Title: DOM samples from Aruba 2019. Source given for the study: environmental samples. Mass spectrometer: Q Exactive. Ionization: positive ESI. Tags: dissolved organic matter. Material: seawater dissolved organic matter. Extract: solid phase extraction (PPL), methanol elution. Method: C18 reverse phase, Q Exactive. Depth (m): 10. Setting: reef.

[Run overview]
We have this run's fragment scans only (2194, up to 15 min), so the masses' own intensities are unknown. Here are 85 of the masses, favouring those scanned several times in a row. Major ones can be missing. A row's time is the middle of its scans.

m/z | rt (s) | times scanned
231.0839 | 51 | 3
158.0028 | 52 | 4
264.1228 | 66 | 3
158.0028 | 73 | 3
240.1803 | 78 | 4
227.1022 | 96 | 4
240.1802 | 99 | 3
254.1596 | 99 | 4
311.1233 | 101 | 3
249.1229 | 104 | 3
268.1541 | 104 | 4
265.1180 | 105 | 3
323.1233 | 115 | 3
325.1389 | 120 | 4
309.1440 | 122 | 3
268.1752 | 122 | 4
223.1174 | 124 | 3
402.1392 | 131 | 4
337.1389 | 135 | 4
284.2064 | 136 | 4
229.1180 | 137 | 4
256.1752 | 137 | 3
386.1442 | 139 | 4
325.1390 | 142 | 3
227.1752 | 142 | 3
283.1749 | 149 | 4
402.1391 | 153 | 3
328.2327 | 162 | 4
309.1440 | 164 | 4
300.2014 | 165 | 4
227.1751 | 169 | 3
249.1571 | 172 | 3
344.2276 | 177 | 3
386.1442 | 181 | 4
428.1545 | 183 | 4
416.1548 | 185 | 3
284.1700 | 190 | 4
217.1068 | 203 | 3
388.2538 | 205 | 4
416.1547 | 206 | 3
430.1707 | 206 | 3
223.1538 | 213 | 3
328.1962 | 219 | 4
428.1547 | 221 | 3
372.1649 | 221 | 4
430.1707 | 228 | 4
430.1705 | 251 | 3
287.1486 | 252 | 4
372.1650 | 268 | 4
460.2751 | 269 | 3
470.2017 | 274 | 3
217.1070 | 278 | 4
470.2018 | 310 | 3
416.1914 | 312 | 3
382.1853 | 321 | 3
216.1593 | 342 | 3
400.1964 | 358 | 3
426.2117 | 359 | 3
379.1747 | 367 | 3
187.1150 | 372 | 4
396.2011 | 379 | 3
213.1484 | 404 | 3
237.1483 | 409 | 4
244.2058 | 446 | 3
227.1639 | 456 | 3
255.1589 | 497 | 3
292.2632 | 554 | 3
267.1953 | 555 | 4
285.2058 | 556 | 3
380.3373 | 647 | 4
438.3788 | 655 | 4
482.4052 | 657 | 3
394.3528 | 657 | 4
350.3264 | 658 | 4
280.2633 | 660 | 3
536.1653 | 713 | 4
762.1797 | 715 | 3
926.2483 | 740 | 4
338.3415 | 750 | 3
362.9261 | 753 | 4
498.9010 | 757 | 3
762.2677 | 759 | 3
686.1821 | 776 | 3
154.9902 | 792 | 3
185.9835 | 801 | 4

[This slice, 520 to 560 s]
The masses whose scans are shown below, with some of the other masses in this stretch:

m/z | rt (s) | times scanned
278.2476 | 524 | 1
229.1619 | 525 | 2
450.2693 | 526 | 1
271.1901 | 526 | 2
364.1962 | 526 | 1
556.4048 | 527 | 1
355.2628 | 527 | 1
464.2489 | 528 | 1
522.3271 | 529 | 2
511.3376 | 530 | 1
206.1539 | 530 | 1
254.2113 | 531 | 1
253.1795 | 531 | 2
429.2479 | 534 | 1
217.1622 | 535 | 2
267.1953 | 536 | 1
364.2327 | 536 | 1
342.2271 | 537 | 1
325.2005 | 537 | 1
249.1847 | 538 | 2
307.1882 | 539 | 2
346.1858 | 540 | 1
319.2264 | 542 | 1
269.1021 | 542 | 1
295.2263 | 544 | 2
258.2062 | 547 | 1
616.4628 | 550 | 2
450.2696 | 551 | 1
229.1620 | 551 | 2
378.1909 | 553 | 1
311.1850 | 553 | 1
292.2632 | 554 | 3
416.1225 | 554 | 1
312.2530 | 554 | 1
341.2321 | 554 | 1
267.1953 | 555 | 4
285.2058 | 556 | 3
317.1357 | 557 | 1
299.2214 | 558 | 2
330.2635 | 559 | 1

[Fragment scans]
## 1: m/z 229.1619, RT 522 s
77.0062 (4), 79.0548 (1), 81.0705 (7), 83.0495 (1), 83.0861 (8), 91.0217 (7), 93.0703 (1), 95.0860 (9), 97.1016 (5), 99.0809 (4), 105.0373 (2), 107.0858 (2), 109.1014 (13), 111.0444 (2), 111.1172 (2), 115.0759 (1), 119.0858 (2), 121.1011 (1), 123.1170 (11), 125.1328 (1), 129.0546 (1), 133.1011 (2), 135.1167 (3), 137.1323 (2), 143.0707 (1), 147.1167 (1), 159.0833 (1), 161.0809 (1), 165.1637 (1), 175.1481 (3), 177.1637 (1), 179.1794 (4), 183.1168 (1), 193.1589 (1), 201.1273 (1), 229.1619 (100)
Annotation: The ion is C13H25OS+.
Fragment ions:
229.1619: C13H25OS+ (precursor)
193.1589: C13H21O+
179.1794: C13H23+ (loss of H2OS)
177.1637: C13H21+
175.1481: C13H19+
165.1637: C12H21+ (loss of CH4OS)
159.0833: C8H15OS+ (loss of C5H10)
147.1167: C11H15+
137.1323: C10H17+ (loss of C3H8OS)
135.1167: C10H15+
133.1011: C10H13+
125.1328: C9H17+
123.1170: C9H15+
121.1011: C9H13+
119.0858: C9H11+
111.1172: C8H15+
109.1014: C8H13+
107.0858: C8H11+
105.0373: C4H9OS+
99.0809: C6H11O+
97.1016: C7H13+
95.0860: C7H11+
93.0703: C7H9+
91.0217: C3H7OS+
83.0861: C6H11+
83.0495: C5H7O+
81.0705: C6H9+
79.0548: C6H7+
77.0062: C2H5OS+

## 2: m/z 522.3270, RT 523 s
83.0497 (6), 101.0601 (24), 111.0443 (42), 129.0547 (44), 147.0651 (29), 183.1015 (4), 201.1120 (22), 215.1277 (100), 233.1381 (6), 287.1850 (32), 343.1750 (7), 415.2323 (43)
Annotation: Ion C25H48NO10+, likely [M+NH4]+ of C25H44O10; structure open.
Fragment ions:
287.1850: C15H27O5+
233.1381: C11H21O5+
215.1277: C11H19O4+
201.1120: C10H17O4+
183.1015: C10H15O3+
147.0651: C6H11O4+
129.0547: C6H9O3+
111.0443: C6H7O2+
101.0601: C5H9O2+
83.0497: C5H7O+

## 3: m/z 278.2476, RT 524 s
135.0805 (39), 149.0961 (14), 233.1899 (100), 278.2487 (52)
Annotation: The ion is C18H32NO+.
Fragment ions:
278.2487: C18H32NO+ (precursor)
233.1899: C16H25O+ (loss of C2H7N)
149.0961: C10H13O+
135.0805: C9H11O+

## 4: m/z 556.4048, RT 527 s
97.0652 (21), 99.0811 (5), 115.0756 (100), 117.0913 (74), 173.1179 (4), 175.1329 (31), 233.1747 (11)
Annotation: Ion C27H58NO10+, likely [M+NH4]+ of C27H54O10; structure open.
Fragment ions:
233.1747: C12H25O4+
175.1329: C9H19O3+
173.1179: C9H17O3+
117.0913: C6H13O2+
115.0756: C6H11O2+
99.0811: C6H11O+
97.0652: C6H9O+

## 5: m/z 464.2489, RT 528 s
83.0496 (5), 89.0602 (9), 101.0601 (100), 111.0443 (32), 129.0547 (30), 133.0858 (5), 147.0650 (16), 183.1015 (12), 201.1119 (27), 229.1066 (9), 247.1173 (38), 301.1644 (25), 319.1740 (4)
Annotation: Ion C21H38NO10+, likely [M+NH4]+ of C21H34O10; structure open. Likely class: Carboxylic acids and derivatives.
Fragment ions:
301.1644: C15H25O6+
247.1173: C11H19O6+
229.1066: C11H17O5+
201.1119: C10H17O4+
183.1015: C10H15O3+
147.0650: C6H11O4+
133.0858: C6H13O3+
129.0547: C6H9O3+
111.0443: C6H7O2+
101.0601: C5H9O2+
89.0602: C4H9O2+
83.0496: C5H7O+

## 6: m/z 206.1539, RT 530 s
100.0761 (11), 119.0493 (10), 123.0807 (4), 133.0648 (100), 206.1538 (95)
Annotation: Ion C13H20NO+, likely [M+H]+ of C13H19NO; structure open. Likely class: Benzene and substituted derivatives.
Fragment ions:
206.1538: C13H20NO+ (precursor)
133.0648: C9H9O+ (loss of C4H11N)
123.0807: C8H11O+ (loss of C5H9N)
119.0493: C8H7O+ (loss of C5H13N)
100.0761: C5H10NO+

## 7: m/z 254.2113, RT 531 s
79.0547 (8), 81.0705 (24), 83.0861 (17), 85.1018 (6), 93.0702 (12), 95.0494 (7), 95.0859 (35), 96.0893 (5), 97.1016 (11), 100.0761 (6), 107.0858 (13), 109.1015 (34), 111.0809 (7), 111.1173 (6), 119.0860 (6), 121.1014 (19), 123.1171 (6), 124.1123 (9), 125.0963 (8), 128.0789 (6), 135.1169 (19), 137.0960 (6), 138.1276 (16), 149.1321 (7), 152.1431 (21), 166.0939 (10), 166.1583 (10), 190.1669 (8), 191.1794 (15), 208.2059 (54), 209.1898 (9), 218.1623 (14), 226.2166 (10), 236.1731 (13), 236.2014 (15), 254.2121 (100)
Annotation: The ion is C15H28NO2+.
Fragment ions:
254.2121: C15H28NO2+ (precursor)
236.2014: C15H26NO+ (loss of H2O)
226.2166: C14H28NO+ (loss of CO)
209.1898: C14H25O+ (loss of CH3NO)
208.2059: C14H26N+ (loss of CH2O2)
191.1794: C14H23+ (loss of CH5NO2)
152.1431: C10H18N+
149.1321: C11H17+
138.1276: C9H16N+
137.0960: C9H13O+
135.1169: C10H15+
125.0963: C8H13O+
124.1123: C8H14N+
123.1171: C9H15+
121.1014: C9H13+
119.0860: C9H11+
111.1173: C8H15+
111.0809: C7H11O+
109.1015: C8H13+
107.0858: C8H11+
100.0761: C5H10NO+
97.1016: C7H13+
95.0859: C7H11+
95.0494: C6H7O+
93.0702: C7H9+
85.1018: C6H13+
83.0861: C6H11+
81.0705: C6H9+
79.0547: C6H7+

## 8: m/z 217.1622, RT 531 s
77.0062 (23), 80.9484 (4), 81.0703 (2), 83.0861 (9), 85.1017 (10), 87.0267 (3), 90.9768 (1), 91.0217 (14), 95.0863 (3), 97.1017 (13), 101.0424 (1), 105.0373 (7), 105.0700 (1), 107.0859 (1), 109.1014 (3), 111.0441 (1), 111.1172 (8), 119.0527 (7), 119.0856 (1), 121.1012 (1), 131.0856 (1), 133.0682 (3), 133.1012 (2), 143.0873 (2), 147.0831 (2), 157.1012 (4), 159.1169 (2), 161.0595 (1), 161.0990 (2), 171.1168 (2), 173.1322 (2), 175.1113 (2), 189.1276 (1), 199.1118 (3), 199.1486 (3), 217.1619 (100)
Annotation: Ion C12H25OS+, likely [M+H]+ of C12H24OS; structure open.
Fragment ions:
217.1619: C12H25OS+ (precursor)
161.0990: C8H17OS+ (loss of C4H8)
133.0682: C6H13OS+ (loss of C6H12)
121.1012: C9H13+
119.0527: C5H11OS+ (loss of C7H14)
111.1172: C8H15+
109.1014: C8H13+
107.0859: C8H11+
105.0373: C4H9OS+
101.0424: C5H9S+
97.1017: C7H13+
95.0863: C7H11+
91.0217: C3H7OS+
87.0267: C4H7S+
85.1017: C6H13+
83.0861: C6H11+
81.0703: C6H9+
77.0062: C2H5OS+

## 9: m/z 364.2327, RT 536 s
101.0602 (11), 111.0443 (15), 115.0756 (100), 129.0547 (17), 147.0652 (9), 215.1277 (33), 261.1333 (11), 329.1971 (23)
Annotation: Ion C17H34NO7+, likely [M+NH4]+ of C17H30O7; structure open.
Fragment ions:
329.1971: C17H29O6+ (loss of H2O + NH3)
261.1333: C12H21O6+
215.1277: C11H19O4+
147.0652: C6H11O4+
129.0547: C6H9O3+
115.0756: C6H11O2+
111.0443: C6H7O2+
101.0602: C5H9O2+

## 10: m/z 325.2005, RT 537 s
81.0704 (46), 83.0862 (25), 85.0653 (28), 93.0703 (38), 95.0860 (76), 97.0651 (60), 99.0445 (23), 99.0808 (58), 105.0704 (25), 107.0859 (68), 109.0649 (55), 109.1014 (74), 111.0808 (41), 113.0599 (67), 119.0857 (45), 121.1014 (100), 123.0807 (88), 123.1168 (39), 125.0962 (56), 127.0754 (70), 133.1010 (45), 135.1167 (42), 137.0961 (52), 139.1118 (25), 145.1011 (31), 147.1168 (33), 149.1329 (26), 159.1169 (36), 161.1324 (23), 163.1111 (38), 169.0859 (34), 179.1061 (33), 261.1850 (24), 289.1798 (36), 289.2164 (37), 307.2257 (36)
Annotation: Ion formula probably C18H29O5+.
Fragment ions:
289.1798: C18H25O3+ (loss of 2 H2O)
261.1850: C17H25O2+ (loss of CH2O2 + H2O)
179.1061: C11H15O2+
169.0859: C9H13O3+
163.1111: C11H15O+
161.1324: C12H17+
159.1169: C12H15+
149.1329: C11H17+
147.1168: C11H15+
145.1011: C11H13+
139.1118: C9H15O+
137.0961: C9H13O+
135.1167: C10H15+
133.1010: C10H13+
127.0754: C7H11O2+
125.0962: C8H13O+
123.1168: C9H15+
123.0807: C8H11O+
121.1014: C9H13+
119.0857: C9H11+
113.0599: C6H9O2+
111.0808: C7H11O+
109.1014: C8H13+
109.0649: C7H9O+
107.0859: C8H11+
105.0704: C8H9+
99.0808: C6H11O+
99.0445: C5H7O2+
97.0651: C6H9O+
95.0860: C7H11+
93.0703: C7H9+
85.0653: C5H9O+
83.0862: C6H11+
81.0704: C6H9+

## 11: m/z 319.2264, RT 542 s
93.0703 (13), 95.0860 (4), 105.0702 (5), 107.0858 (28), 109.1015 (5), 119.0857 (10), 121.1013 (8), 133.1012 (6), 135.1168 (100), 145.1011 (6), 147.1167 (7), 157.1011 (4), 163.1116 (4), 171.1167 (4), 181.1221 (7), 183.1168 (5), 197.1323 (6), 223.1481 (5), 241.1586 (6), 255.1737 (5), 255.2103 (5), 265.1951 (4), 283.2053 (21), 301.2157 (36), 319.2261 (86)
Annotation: The ion is C20H31O3+.
Fragment ions:
319.2261: C20H31O3+ (precursor)
283.2053: C20H27O+ (loss of 2 H2O)
265.1951: C20H25+ (loss of 3 H2O)
255.2103: C19H27+ (loss of CH2O2 + H2O)
241.1586: C17H21O+
223.1481: C17H19+
181.1221: C11H17O2+
171.1167: C13H15+
163.1116: C11H15O+
157.1011: C12H13+
147.1167: C11H15+
145.1011: C11H13+
135.1168: C10H15+
133.1012: C10H13+
121.1013: C9H13+
119.0857: C9H11+
109.1015: C8H13+
107.0858: C8H11+
105.0702: C8H9+
95.0860: C7H11+
93.0703: C7H9+

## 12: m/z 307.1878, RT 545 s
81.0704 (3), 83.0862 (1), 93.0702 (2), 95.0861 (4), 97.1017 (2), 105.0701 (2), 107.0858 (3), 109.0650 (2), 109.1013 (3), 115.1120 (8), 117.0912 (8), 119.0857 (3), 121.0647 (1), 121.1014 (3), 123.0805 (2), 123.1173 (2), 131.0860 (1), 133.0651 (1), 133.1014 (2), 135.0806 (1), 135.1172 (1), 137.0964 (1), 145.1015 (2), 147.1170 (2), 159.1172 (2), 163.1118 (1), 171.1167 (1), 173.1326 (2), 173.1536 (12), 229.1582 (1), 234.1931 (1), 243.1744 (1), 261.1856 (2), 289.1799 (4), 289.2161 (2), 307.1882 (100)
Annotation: The ion is C16H28NaO4+. This ion alone may not settle the call.
Fragment ions:
307.1882: C16H28NaO4+ (precursor)
229.1582: C16H21O+
173.1536: C10H21O2+
173.1326: C13H17+
171.1167: C13H15+
163.1118: C11H15O+
159.1172: C12H15+
147.1170: C11H15+
145.1015: C11H13+
137.0964: C9H13O+
135.1172: C10H15+
135.0806: C9H11O+
133.1014: C10H13+
133.0651: C9H9O+
131.0860: C10H11+
123.1173: C9H15+
123.0805: C8H11O+
121.1014: C9H13+
121.0647: C8H9O+
119.0857: C9H11+
117.0912: C6H13O2+
115.1120: C7H15O+
109.1013: C8H13+
109.0650: C7H9O+
107.0858: C8H11+
105.0701: C8H9+
97.1017: C7H13+
95.0861: C7H11+
93.0702: C7H9+
83.0862: C6H11+
81.0704: C6H9+

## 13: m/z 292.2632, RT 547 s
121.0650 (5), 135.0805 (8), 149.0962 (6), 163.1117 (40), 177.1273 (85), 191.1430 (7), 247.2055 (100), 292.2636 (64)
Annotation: The ion is C19H34NO+. Likely class: Benzene and substituted derivatives.
Fragment ions:
292.2636: C19H34NO+ (precursor)
247.2055: C17H27O+ (loss of C2H7N)
191.1430: C13H19O+
177.1273: C12H17O+
163.1117: C11H15O+
149.0962: C10H13O+
135.0805: C9H11O+
121.0650: C8H9O+

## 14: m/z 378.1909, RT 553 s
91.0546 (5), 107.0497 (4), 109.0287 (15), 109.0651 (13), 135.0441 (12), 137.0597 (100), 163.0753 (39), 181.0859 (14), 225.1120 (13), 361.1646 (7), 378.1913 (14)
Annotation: The ion is C20H28NO6+. Likely class: Organooxygen compounds.
Fragment ions:
378.1913: C20H28NO6+ (precursor)
361.1646: C20H25O6+ (loss of NH3)
225.1120: C12H17O4+
181.0859: C10H13O3+
163.0753: C10H11O2+
137.0597: C8H9O2+
135.0441: C8H7O2+
109.0651: C7H9O+
109.0287: C6H5O2+
107.0497: C7H7O+
91.0546: C7H7+

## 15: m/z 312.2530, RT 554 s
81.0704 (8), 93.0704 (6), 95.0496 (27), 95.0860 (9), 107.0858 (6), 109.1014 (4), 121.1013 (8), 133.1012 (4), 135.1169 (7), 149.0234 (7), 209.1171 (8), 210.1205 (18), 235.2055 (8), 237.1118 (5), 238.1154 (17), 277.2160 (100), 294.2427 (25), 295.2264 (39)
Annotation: The ion is C18H34NO3+.
Fragment ions:
295.2264: C18H31O3+ (loss of NH3)
294.2427: C18H32NO2+ (loss of H2O)
277.2160: C18H29O2+ (loss of H2O + NH3)
235.2055: C16H27O+ (loss of C2H7NO2)
135.1169: C10H15+
133.1012: C10H13+
121.1013: C9H13+
109.1014: C8H13+
107.0858: C8H11+
95.0860: C7H11+
95.0496: C6H7O+
93.0704: C7H9+
81.0704: C6H9+

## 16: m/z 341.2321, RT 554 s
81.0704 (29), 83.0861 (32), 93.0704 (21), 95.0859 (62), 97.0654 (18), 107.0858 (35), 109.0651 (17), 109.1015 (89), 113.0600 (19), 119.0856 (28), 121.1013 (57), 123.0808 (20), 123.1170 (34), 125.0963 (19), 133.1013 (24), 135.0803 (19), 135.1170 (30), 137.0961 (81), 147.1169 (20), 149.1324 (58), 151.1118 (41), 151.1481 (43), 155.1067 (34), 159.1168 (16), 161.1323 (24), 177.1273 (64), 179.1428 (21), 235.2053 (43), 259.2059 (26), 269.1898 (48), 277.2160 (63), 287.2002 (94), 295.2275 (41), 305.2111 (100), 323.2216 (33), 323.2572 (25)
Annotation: The ion is C19H33O5+.
Fragment ions:
323.2216: C19H31O4+ (loss of H2O)
305.2111: C19H29O3+ (loss of 2 H2O)
295.2275: C18H31O3+ (loss of CH2O2)
287.2002: C19H27O2+ (loss of 3 H2O)
277.2160: C18H29O2+ (loss of CH2O2 + H2O)
269.1898: C19H25O+
259.2059: C18H27O+
235.2053: C16H27O+
179.1428: C12H19O+
177.1273: C12H17O+
161.1323: C12H17+
159.1168: C12H15+
155.1067: C9H15O2+
151.1481: C11H19+
151.1118: C10H15O+
149.1324: C11H17+
147.1169: C11H15+
137.0961: C9H13O+
135.1170: C10H15+
135.0803: C9H11O+
133.1013: C10H13+
125.0963: C8H13O+
123.1170: C9H15+
123.0808: C8H11O+
121.1013: C9H13+
119.0856: C9H11+
113.0600: C6H9O2+
109.1015: C8H13+
109.0651: C7H9O+
107.0858: C8H11+
97.0654: C6H9O+
95.0859: C7H11+
93.0704: C7H9+
83.0861: C6H11+
81.0704: C6H9+

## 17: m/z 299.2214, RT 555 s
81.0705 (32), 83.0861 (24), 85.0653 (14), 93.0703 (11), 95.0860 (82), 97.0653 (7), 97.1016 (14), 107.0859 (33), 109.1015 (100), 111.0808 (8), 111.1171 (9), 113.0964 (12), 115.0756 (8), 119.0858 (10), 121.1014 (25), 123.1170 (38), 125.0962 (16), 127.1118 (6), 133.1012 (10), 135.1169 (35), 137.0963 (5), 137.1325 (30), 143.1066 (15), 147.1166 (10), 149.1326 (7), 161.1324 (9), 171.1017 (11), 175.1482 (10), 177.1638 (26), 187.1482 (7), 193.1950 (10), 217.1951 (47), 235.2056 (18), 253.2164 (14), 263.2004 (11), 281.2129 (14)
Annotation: Ion C17H31O4+, likely [M+H]+ of C17H30O4; structure open.
Fragment ions:
263.2004: C17H27O2+ (loss of 2 H2O)
253.2164: C16H29O2+ (loss of CH2O2)
235.2056: C16H27O+ (loss of CH2O2 + H2O)
217.1951: C16H25+
193.1950: C14H25+
187.1482: C14H19+
177.1638: C13H21+
171.1017: C9H15O3+
161.1324: C12H17+
149.1326: C11H17+
147.1166: C11H15+
143.1066: C8H15O2+
137.1325: C10H17+
137.0963: C9H13O+
135.1169: C10H15+
133.1012: C10H13+
127.1118: C8H15O+
125.0962: C8H13O+
123.1170: C9H15+
121.1014: C9H13+
119.0858: C9H11+
115.0756: C6H11O2+
113.0964: C7H13O+
111.1171: C8H15+
111.0808: C7H11O+
109.1015: C8H13+
107.0859: C8H11+
97.1016: C7H13+
97.0653: C6H9O+
95.0860: C7H11+
93.0703: C7H9+
85.0653: C5H9O+
83.0861: C6H11+
81.0705: C6H9+

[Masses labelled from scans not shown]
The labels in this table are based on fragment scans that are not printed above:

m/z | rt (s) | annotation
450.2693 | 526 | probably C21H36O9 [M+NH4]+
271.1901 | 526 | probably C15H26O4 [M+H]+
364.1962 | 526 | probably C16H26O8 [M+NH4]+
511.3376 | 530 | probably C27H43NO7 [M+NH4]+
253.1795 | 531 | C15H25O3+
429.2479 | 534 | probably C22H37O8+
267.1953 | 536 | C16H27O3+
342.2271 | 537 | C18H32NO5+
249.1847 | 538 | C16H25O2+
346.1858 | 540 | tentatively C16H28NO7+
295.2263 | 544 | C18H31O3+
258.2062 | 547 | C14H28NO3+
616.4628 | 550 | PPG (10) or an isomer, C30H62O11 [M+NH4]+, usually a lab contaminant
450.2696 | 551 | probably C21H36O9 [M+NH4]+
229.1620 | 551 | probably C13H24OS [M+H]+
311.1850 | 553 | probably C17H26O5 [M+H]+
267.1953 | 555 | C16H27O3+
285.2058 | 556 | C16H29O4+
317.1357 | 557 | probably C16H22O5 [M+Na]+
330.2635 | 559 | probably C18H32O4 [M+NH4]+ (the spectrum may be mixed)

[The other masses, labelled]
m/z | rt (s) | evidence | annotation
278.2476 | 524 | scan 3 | C18H32NO+
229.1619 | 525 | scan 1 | C13H25OS+
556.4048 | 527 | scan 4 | probably C27H54O10 [M+NH4]+
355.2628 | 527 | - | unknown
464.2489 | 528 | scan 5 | probably C21H34O10 [M+NH4]+
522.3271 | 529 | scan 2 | probably C25H44O10 [M+NH4]+
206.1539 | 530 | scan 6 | probably C13H19NO [M+H]+
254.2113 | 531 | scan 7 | C15H28NO2+
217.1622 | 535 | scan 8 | probably C12H24OS [M+H]+
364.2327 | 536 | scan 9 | probably C17H30O7 [M+NH4]+
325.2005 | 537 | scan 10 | tentatively C18H29O5+
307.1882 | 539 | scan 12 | probably C16H28NaO4+
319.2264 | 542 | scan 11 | C20H31O3+
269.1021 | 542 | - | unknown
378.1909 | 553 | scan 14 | C20H28NO6+
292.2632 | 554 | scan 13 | C19H34NO+
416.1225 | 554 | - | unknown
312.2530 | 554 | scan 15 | C18H34NO3+
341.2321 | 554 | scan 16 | C19H33O5+
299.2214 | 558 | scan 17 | probably C17H30O4 [M+H]+